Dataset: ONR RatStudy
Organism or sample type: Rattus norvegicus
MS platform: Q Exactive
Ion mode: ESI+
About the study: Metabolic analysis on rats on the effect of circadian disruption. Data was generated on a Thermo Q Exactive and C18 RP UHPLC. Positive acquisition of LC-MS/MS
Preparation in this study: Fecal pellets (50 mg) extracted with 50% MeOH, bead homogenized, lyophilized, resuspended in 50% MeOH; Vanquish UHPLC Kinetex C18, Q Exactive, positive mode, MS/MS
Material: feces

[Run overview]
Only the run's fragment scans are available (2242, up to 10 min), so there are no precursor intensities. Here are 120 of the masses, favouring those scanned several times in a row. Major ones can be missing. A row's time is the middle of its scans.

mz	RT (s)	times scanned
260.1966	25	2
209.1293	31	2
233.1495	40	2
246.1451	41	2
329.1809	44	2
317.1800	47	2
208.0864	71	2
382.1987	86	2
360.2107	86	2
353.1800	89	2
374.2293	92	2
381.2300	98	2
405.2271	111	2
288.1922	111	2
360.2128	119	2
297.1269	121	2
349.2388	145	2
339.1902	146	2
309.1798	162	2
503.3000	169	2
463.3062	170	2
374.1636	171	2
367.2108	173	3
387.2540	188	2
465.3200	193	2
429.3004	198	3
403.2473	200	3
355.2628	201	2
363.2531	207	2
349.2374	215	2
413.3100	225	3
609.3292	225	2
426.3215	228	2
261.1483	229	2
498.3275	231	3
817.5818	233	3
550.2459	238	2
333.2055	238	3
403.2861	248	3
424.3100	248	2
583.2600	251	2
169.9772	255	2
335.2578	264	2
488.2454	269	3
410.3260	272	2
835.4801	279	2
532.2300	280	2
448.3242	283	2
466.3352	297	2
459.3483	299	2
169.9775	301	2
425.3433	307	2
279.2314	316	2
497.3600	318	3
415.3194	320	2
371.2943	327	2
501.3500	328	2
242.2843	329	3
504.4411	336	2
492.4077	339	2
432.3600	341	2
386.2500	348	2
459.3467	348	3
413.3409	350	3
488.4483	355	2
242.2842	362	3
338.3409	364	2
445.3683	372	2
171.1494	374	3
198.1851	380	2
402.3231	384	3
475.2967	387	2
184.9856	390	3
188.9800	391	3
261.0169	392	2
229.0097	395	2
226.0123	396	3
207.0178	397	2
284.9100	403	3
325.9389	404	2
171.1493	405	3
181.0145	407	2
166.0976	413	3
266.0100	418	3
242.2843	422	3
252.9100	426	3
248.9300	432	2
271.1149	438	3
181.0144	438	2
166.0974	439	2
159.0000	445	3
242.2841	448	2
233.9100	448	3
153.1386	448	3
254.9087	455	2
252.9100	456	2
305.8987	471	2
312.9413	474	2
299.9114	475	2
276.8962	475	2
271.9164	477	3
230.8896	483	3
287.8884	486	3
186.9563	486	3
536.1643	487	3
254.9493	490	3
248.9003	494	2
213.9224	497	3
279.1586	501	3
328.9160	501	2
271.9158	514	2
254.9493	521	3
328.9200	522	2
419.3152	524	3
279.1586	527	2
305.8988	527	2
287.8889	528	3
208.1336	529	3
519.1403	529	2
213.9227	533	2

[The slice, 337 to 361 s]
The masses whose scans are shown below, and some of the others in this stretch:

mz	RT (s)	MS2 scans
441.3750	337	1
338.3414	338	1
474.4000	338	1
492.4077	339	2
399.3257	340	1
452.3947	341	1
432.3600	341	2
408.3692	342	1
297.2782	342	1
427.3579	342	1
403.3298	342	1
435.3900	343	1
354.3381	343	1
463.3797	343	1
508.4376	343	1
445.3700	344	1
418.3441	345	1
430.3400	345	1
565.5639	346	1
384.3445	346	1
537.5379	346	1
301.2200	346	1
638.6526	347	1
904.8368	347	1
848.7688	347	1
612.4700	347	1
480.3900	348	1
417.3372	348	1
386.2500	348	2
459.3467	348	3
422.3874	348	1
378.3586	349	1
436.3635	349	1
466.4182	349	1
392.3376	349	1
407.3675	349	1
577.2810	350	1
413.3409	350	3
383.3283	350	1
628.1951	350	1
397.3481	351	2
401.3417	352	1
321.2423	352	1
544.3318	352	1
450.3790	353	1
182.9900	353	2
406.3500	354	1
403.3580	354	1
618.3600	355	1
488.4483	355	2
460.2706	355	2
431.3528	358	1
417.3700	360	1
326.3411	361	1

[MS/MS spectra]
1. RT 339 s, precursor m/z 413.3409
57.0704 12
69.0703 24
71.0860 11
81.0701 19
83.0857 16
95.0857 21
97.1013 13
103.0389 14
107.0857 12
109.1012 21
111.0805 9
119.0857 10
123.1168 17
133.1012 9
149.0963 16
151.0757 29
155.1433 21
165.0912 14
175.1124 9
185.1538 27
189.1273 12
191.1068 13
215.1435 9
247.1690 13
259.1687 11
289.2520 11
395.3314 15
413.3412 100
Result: Tentative composition C28H45O2+.
Fragment ions:
413.3412: C28H45O2+ precursor
395.3314: C28H43O+ loss of H2O
289.2520: C20H33O+ loss of C8H12O
259.1687: C17H23O2+ loss of C11H22
247.1690: C16H23O2+ loss of C12H22
215.1435: C15H19O+ loss of C13H26O
191.1068: C12H15O2+
189.1273: C13H17O+
185.1538: C11H21O2+
175.1124: C12H15O+
165.0912: C10H13O2+
155.1433: C10H19O+
151.0757: C9H11O2+
149.0963: C10H13O+
133.1012: C10H13+
123.1168: C9H15+
119.0857: C9H11+
111.0805: C7H11O+
109.1012: C8H13+
107.0857: C8H11+
97.1013: C7H13+
95.0857: C7H11+
83.0857: C6H11+
81.0701: C6H9+
71.0860: C5H11+
69.0703: C5H9+
57.0704: C4H9+

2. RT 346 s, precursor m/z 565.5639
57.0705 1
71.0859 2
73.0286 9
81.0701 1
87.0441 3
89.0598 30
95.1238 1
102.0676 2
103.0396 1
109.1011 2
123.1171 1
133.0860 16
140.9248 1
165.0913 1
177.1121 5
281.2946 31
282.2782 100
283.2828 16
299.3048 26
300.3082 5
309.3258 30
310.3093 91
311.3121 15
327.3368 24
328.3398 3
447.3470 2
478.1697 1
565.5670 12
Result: Likely N-[2-(hexadecanoylamino)ethyl]octadecanamide, CCCCCCCCCCCCCCCCCC(=O)NCCNC(=O)CCCCCCCCCCCCCCC or a close isomer (C36H72N2O2, [M+H]+).
Fragment ions:
565.5670: C36H73N2O2+ precursor
327.3368: C20H43N2O+
310.3093: C20H40NO+
309.3258: C20H41N2+
299.3048: C18H39N2O+
282.2782: C18H36NO+
281.2946: C18H37N2+
73.0286: C3H5O2+

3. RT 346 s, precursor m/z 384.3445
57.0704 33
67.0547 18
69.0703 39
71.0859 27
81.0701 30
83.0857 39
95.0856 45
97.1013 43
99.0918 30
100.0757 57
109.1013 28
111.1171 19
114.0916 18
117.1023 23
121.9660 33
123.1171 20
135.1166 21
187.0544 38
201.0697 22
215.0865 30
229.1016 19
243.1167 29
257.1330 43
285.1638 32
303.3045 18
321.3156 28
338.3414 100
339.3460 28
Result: Likely formula C23H45NO3 ([M+H]+, ion C23H46NO3+). A better scan would help confirm this.
Fragment ions:
338.3414: C22H44NO+ loss of CH2O2
321.3156: C22H41O+ loss of CH5NO2
303.3045: C22H39+
135.1166: C10H15+
123.1171: C9H15+
114.0916: C6H12NO+
111.1171: C8H15+
109.1013: C8H13+
100.0757: C5H10NO+
97.1013: C7H13+
95.0856: C7H11+
83.0857: C6H11+
81.0701: C6H9+
71.0859: C5H11+
69.0703: C5H9+
67.0547: C5H7+
57.0704: C4H9+
Chance of each structure for C23H45NO3 [M+H]+:
23-amino-23-oxotricosanoic acid, NC(=O)CCCCCCCCCCCCCCCCCCCCCC(=O)O, p=0.19
something else, p=0.81

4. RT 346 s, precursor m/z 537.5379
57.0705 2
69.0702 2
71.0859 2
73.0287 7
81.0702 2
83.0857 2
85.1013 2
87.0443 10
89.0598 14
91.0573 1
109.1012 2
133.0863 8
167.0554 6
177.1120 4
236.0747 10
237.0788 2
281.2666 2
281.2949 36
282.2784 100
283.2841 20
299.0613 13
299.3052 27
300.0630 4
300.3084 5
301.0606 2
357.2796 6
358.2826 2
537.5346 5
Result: Tentatively N-[2-(hexadecanoylamino)ethyl]hexadecanamide, CCCCCCCCCCCCCCCC(=O)NCCNC(=O)CCCCCCCCCCCCCCC or a related isomer (C34H68N2O2, [M+H]+). Likely class: Fatty Acyls.
Fragment ions:
537.5346: C34H69N2O2+ precursor
299.3052: C18H39N2O+
282.2784: C18H36NO+
281.2949: C18H37N2+
87.0443: C4H7O2+
73.0287: C3H5O2+

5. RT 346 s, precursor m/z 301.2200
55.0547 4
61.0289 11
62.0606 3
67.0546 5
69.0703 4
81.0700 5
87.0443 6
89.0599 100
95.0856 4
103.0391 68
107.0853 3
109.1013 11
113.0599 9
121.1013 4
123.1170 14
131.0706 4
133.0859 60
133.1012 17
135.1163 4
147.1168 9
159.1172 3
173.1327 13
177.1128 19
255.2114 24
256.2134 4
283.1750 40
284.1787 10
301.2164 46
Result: Low-mass fragments fit 123.1170 C9H15+, 109.1013 C8H13+, 89.0599 C4H9O2+, 87.0443 C4H7O2+, 81.0700 C6H9+, 61.0289 C2H5O2+. Possible markers: 89.0599 (polyethylene glycol unit). No confident formula. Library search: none.

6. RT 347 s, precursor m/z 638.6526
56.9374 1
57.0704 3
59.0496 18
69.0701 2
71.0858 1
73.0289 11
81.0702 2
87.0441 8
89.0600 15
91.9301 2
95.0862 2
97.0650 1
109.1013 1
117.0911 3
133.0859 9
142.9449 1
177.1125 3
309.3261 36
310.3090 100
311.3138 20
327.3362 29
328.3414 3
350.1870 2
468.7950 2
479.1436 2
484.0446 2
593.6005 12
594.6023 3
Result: Low-mass fragments fit 89.0600 C4H9O2+, 87.0441 C4H7O2+, 73.0289 C3H5O2+, 59.0496 C3H7O+. Possible markers: 89.0600 (polyethylene glycol unit). Tentative formulas, best first: C40H84N3O2+, score 0.09. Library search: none.

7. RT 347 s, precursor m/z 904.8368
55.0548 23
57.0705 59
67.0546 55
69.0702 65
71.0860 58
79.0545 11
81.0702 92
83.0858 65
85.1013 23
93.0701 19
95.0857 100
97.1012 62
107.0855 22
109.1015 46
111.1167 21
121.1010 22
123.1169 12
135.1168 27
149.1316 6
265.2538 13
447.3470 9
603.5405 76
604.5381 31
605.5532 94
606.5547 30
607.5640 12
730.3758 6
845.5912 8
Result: Composition C57H110NO6+; not identified further. Likely class: Glycerolipids.
Fragment ions:
607.5640: C39H75O4+
605.5532: C39H73O4+
447.3470: C28H47O4+
265.2538: C18H33O+
149.1316: C11H17+
135.1168: C10H15+
123.1169: C9H15+
111.1167: C8H15+
109.1015: C8H13+
107.0855: C8H11+
97.1012: C7H13+
95.0857: C7H11+
93.0701: C7H9+
85.1013: C6H13+
83.0858: C6H11+
81.0702: C6H9+
79.0545: C6H7+
71.0860: C5H11+
69.0702: C5H9+
67.0546: C5H7+
57.0705: C4H9+
55.0548: C4H7+

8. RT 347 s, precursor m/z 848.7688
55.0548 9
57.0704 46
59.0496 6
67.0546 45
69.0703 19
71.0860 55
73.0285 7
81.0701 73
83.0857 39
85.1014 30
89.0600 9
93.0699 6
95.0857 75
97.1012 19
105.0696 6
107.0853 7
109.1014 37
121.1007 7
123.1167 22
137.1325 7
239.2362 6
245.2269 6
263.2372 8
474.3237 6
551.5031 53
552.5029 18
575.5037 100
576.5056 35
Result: [M+NH4]+ of TG 50:2, C53H98O6 (rule-based lipid annotation). Only the total of carbons and double bonds is known.
Fragment ions:
575.5037: C37H67O4+
551.5031: C35H67O4+
263.2372: C18H31O+
245.2269: C18H29+
239.2362: C16H31O+
137.1325: C10H17+
123.1167: C9H15+
109.1014: C8H13+
107.0853: C8H11+
105.0696: C8H9+
97.1012: C7H13+
95.0857: C7H11+
93.0699: C7H9+
85.1014: C6H13+
83.0857: C6H11+
81.0701: C6H9+
73.0285: C3H5O2+
71.0860: C5H11+
69.0703: C5H9+
67.0546: C5H7+
59.0496: C3H7O+
57.0704: C4H9+
55.0548: C4H7+

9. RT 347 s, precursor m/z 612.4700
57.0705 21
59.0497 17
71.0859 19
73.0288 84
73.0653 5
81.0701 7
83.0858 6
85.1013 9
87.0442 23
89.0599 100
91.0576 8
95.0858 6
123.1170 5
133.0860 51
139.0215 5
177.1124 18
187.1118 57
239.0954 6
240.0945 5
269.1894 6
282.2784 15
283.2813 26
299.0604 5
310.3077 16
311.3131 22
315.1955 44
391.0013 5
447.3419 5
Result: Likely formula C31H62O10 ([M+NH4]+, ion C31H66NO10+). A better scan would help confirm this.
Fragment ions:
315.1955: C20H27O3+
282.2784: C18H36NO+
269.1894: C19H25O+
187.1118: C13H15O+
177.1124: C8H17O4+
133.0860: C6H13O3+
123.1170: C9H15+
95.0858: C7H11+
89.0599: C4H9O2+
87.0442: C4H7O2+
85.1013: C6H13+
83.0858: C6H11+
81.0701: C6H9+
73.0653: C4H9O+
73.0288: C3H5O2+
71.0859: C5H11+
59.0497: C3H7O+
57.0705: C4H9+

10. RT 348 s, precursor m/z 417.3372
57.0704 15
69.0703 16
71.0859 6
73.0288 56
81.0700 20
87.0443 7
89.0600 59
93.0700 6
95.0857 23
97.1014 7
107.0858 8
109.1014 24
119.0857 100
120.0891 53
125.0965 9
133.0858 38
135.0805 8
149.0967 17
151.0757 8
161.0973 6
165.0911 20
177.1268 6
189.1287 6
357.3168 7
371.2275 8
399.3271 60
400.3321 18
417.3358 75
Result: Composition C27H45O3+; not identified further.
Fragment ions:
417.3358: C27H45O3+ precursor
399.3271: C27H43O2+ loss of H2O
357.3168: C25H41O+ loss of C2H4O2
189.1287: C13H17O+
177.1268: C12H17O+
165.0911: C10H13O2+
151.0757: C9H11O2+
149.0967: C10H13O+
135.0805: C9H11O+
125.0965: C8H13O+
119.0857: C9H11+
109.1014: C8H13+
107.0858: C8H11+
97.1014: C7H13+
95.0857: C7H11+
93.0700: C7H9+
87.0443: C4H7O2+
81.0700: C6H9+
73.0288: C3H5O2+
71.0859: C5H11+
69.0703: C5H9+
57.0704: C4H9+
Chance of each structure for C27H44O3 [M+H]+:
Calcitriol, C=C1C(=CC=C2CCCC3(C)C2CCC3C(C)CCCC(C)(C)O)CC(O)CC1O, p=0.16
21-(4-hydroxyphenyl)henicos-20-enoic acid, O=C(O)CCCCCCCCCCCCCCCCCCC=Cc1ccc(O)cc1, p=0.04
something else, p=0.80

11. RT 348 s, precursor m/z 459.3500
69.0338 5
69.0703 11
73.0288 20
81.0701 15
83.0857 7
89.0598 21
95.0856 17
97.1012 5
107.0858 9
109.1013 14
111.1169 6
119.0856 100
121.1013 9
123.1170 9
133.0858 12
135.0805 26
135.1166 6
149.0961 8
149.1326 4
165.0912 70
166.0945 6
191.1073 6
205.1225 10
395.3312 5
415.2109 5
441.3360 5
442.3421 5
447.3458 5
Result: Composition C29H47O4+; not identified further. Likely class: Prenol lipids.
Fragment ions:
441.3360: C29H45O3+ loss of H2O
395.3312: C28H43O+ loss of CH2O2 + H2O
205.1225: C13H17O2+
191.1073: C12H15O2+
165.0912: C10H13O2+
149.1326: C11H17+
149.0961: C10H13O+
135.1166: C10H15+
135.0805: C9H11O+
123.1170: C9H15+
119.0856: C9H11+
111.1169: C8H15+
109.1013: C8H13+
107.0858: C8H11+
97.1012: C7H13+
95.0856: C7H11+
83.0857: C6H11+
81.0701: C6H9+
73.0288: C3H5O2+
69.0703: C5H9+
69.0338: C4H5O+
Chance of each structure for C29H46O4 [M+H]+:
CC(=CCCC(C)CCCC(C)CCCC1(C)CCc2c(C)c(O)c(C)c(C)c2O1)C(=O)O (in silico), p=0.09
Cc1c(C)c2c(c(C=O)c1O)CCC(C)(C(=O)CCC(C)CCCC(C)CCCC(C)C)O2, p=0.06
something else, p=0.85

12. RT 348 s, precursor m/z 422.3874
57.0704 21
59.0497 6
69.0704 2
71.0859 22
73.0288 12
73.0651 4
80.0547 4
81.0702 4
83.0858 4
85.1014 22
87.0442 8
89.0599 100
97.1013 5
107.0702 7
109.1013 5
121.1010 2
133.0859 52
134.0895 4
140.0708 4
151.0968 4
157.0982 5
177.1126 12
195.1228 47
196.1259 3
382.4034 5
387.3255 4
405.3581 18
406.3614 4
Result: Low-mass fragments fit 109.1013 C8H13+, 107.0702 C4H11O3+, 97.1013 C7H13+, 89.0599 C4H9O2+, 87.0442 C4H7O2+, 85.1014 C6H13+, 73.0288 C3H5O2+, 71.0859 C5H11+, 59.0497 C3H7O+, 57.0704 C4H9+. Possible markers: 89.0599 (polyethylene glycol unit). No confident formula. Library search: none.

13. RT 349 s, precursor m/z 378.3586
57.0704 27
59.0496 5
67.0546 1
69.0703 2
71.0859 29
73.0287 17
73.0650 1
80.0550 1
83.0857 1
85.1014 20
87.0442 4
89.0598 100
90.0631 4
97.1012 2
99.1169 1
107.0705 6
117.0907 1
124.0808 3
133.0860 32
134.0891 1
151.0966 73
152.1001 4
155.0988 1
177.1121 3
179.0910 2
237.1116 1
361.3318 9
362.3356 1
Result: Tentatively 2-[2-(2-pentadecoxyethoxy)ethoxy]ethanol, CCCCCCCCCCCCCCCOCCOCCOCCO or a related isomer (C21H44O4, [M+NH4]+).
Fragment ions:
361.3318: C21H45O4+ loss of NH3
151.0966: C6H15O4+
107.0705: C4H11O3+
87.0442: C4H7O2+
85.1014: C6H13+
73.0287: C3H5O2+
71.0859: C5H11+
59.0496: C3H7O+
57.0704: C4H9+

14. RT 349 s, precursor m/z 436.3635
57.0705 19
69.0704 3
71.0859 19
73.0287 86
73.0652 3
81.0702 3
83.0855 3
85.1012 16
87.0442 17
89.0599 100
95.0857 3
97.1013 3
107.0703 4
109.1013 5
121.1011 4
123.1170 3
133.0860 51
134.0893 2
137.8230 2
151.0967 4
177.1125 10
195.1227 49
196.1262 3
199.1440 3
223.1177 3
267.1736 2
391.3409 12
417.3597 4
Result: Likely formula C23H46O6 ([M+NH4]+, ion C23H50NO6+). Likely class: Carboxylic acids and derivatives.
Fragment ions:
391.3409: C22H47O5+ loss of CH3NO
195.1227: C8H19O5+
151.0967: C6H15O4+
109.1013: C8H13+
87.0442: C4H7O2+
85.1012: C6H13+
73.0287: C3H5O2+
71.0859: C5H11+
57.0705: C4H9+
Chance of each structure for C23H46O6 [M+NH4]+:
CCCCCCCCCCCCCCOCCOCCOCCOCCOC=O (in silico), p=0.21
something else, p=0.79

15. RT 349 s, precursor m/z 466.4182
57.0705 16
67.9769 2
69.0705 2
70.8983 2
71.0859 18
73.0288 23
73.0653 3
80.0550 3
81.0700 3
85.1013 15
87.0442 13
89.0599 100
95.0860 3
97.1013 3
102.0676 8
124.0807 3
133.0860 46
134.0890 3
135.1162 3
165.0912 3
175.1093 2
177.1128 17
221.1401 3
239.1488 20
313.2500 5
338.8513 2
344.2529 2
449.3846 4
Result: Low-mass fragments fit 89.0599 C4H9O2+, 87.0442 C4H7O2+, 85.1013 C6H13+, 73.0288 C3H5O2+, 71.0859 C5H11+, 57.0705 C4H9+. Possible markers: 89.0599 (polyethylene glycol unit). No confident formula. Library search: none.

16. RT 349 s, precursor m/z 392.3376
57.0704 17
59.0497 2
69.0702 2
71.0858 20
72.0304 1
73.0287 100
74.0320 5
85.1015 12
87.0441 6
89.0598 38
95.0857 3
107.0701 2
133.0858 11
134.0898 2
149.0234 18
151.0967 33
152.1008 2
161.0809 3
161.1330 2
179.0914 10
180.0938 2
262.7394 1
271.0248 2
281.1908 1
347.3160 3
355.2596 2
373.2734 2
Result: Likely formula C21H42O5 ([M+NH4]+, ion C21H46NO5+).
Fragment ions:
179.0914: C7H15O5+
151.0967: C6H15O4+
87.0441: C4H7O2+
85.1015: C6H13+
73.0287: C3H5O2+
71.0858: C5H11+
57.0704: C4H9+
Chance of each structure for C21H42O5 [M+NH4]+:
CCCCCCCCCCCCCCOCCOCCOCCOC=O (in silico), p=0.19
something else, p=0.81

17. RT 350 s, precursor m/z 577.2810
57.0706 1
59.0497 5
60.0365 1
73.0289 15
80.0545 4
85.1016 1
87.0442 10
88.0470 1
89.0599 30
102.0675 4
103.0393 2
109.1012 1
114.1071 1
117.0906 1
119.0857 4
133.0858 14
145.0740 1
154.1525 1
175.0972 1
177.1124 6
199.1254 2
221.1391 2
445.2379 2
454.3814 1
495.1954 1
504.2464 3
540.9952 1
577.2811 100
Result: Low-mass fragments fit 119.0857 C9H11+, 103.0393 C4H7O3+, 89.0599 C4H9O2+, 87.0442 C4H7O2+, 73.0289 C3H5O2+, 59.0497 C3H7O+. Possible markers: 89.0599 (polyethylene glycol unit). Tentative formulas, best first: C34H41O8+, score 0.29. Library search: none.

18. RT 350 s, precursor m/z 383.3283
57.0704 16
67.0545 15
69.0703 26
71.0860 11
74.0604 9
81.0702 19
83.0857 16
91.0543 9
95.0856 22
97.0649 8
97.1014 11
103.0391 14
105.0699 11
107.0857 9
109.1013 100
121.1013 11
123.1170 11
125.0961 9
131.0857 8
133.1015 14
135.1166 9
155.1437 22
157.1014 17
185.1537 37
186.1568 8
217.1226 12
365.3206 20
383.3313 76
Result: Tentative composition C27H43O+. A better scan would help confirm this.
Fragment ions:
383.3313: C27H43O+ precursor
365.3206: C27H41+ loss of H2O
157.1014: C12H13+
155.1437: C10H19O+
135.1166: C10H15+
133.1015: C10H13+
131.0857: C10H11+
125.0961: C8H13O+
123.1170: C9H15+
109.1013: C8H13+
107.0857: C8H11+
105.0699: C8H9+
97.1014: C7H13+
97.0649: C6H9O+
95.0856: C7H11+
91.0543: C7H7+
83.0857: C6H11+
81.0702: C6H9+
71.0860: C5H11+
69.0703: C5H9+
67.0545: C5H7+
57.0704: C4H9+
Chance of each structure:
alfacalcidol, C=C1C(=CC=C2CCCC3(C)C2CCC3C(C)CCCC(C)C)CC(O)CC1O as [M+H-H2O]+, p=0.08
20,22-dihydroxycholesterol, CC(C)CCC(O)C(C)(O)C1CCC2C3CC=C4CC(O)CCC4(C)C3CCC21C as [M+H-2H2O]+, p=0.06
cholestan-6-oxo-3,5-diol (LMST01010126), CC(C)CCCC(C)C1CCC2C3CC(=O)C4(O)CC(O)CCC4(C)C3CCC12C as [M+H-2H2O]+, p=0.03
CC(C)CCCC(C)C1CCC2C3C(CCC12C)C1(C)CCC(O)CC1=CC3(O)O as [M+H-2H2O]+, p=0.03
something else, p=0.80

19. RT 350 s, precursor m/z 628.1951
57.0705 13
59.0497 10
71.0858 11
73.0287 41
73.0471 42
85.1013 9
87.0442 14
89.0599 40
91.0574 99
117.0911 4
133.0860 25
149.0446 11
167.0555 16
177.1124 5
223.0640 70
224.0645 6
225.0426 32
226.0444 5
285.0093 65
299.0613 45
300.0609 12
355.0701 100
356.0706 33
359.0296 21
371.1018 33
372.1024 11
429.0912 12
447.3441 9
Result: Reads as siloxane background ion.

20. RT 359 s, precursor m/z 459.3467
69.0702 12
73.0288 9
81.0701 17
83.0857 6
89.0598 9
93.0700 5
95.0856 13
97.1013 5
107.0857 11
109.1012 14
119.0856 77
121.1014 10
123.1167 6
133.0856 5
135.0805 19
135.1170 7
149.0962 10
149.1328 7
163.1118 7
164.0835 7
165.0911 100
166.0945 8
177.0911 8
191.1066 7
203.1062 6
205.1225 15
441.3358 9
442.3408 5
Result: Composition C29H47O4+; not identified further. Likely class: Prenol lipids.
Fragment ions:
441.3358: C29H45O3+ loss of H2O
205.1225: C13H17O2+
203.1062: C13H15O2+
191.1066: C12H15O2+
177.0911: C11H13O2+
165.0911: C10H13O2+
163.1118: C11H15O+
149.1328: C11H17+
149.0962: C10H13O+
135.1170: C10H15+
135.0805: C9H11O+
123.1167: C9H15+
119.0856: C9H11+
109.1012: C8H13+
107.0857: C8H11+
97.1013: C7H13+
95.0856: C7H11+
93.0700: C7H9+
83.0857: C6H11+
81.0701: C6H9+
73.0288: C3H5O2+
69.0702: C5H9+

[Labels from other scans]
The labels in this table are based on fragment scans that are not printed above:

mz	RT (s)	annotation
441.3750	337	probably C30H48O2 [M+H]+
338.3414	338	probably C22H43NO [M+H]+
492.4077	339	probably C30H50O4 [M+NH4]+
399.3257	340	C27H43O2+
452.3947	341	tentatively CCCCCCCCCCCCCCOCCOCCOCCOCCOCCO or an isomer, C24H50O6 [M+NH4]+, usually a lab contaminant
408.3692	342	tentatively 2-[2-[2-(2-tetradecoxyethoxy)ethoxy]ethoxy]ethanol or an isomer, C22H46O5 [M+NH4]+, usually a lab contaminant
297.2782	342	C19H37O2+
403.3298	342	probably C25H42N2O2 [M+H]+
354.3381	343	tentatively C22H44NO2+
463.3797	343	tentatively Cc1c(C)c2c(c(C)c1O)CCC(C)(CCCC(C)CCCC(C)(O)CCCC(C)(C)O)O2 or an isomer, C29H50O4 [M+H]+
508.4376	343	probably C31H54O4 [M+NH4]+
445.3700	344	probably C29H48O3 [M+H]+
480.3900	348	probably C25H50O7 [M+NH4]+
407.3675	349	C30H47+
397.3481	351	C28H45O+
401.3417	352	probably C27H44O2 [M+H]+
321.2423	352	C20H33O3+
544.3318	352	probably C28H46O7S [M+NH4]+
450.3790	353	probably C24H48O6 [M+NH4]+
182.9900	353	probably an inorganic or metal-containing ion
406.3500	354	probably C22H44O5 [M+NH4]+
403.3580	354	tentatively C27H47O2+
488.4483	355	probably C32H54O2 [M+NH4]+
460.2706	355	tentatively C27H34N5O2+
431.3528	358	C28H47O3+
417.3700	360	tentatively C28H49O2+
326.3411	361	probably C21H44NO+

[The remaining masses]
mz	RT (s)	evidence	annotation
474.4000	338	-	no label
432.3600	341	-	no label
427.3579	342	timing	probably [M+H-2H2O]+ of the molecule that gives 463.3797 (C29H50O4)
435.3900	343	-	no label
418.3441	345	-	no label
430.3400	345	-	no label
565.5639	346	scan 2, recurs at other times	likely N-[2-(hexadecanoylamino)ethyl]octadecanamide or an isomer, C36H72N2O2 [M+H]+, usually a lab contaminant (perhaps background, or a peak's tail)
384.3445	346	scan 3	probably C23H45NO3 [M+H]+
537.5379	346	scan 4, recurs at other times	tentatively N-[2-(hexadecanoylamino)ethyl]hexadecanamide or an isomer, C34H68N2O2 [M+H]+, usually a lab contaminant (perhaps background, or a peak's tail)
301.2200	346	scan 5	no label
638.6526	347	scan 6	no label
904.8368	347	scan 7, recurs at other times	C57H110NO6+ (perhaps background, or a peak's tail)
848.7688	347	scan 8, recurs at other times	TG 50:2, C53H98O6 [M+NH4]+ (perhaps background, or a peak's tail)
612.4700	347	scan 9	probably C31H62O10 [M+NH4]+
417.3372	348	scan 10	C27H45O3+
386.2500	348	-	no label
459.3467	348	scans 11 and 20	C29H47O4+
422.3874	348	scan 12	no label
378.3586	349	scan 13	tentatively 2-[2-(2-pentadecoxyethoxy)ethoxy]ethanol or an isomer, C21H44O4 [M+NH4]+, usually a lab contaminant
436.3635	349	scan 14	probably C23H46O6 [M+NH4]+
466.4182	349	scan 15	no label
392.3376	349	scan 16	probably C21H42O5 [M+NH4]+
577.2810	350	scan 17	no label
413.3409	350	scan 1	tentatively C28H45O2+
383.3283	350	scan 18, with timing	probably [M+H-H2O]+ of the molecule that gives 401.3417 (C27H44O2)
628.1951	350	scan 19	probably a siloxane background ion
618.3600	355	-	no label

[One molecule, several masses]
- At 343 s, 2 masses probably come from one molecule, tentatively Cc1c(C)c2c(c(C)c1O)CCC(C)(CCCC(C)CCCC(C)(O)CCCC(C)(C)O)O2 or an isomer (C29H50O4): 463.3797 [M+H]+ and 427.3579 [M+H-2H2O]+.
- At 352 s, 2 masses probably come from one molecule, C27H44O2: 401.3417 [M+H]+ and 383.3283 [M+H-H2O]+.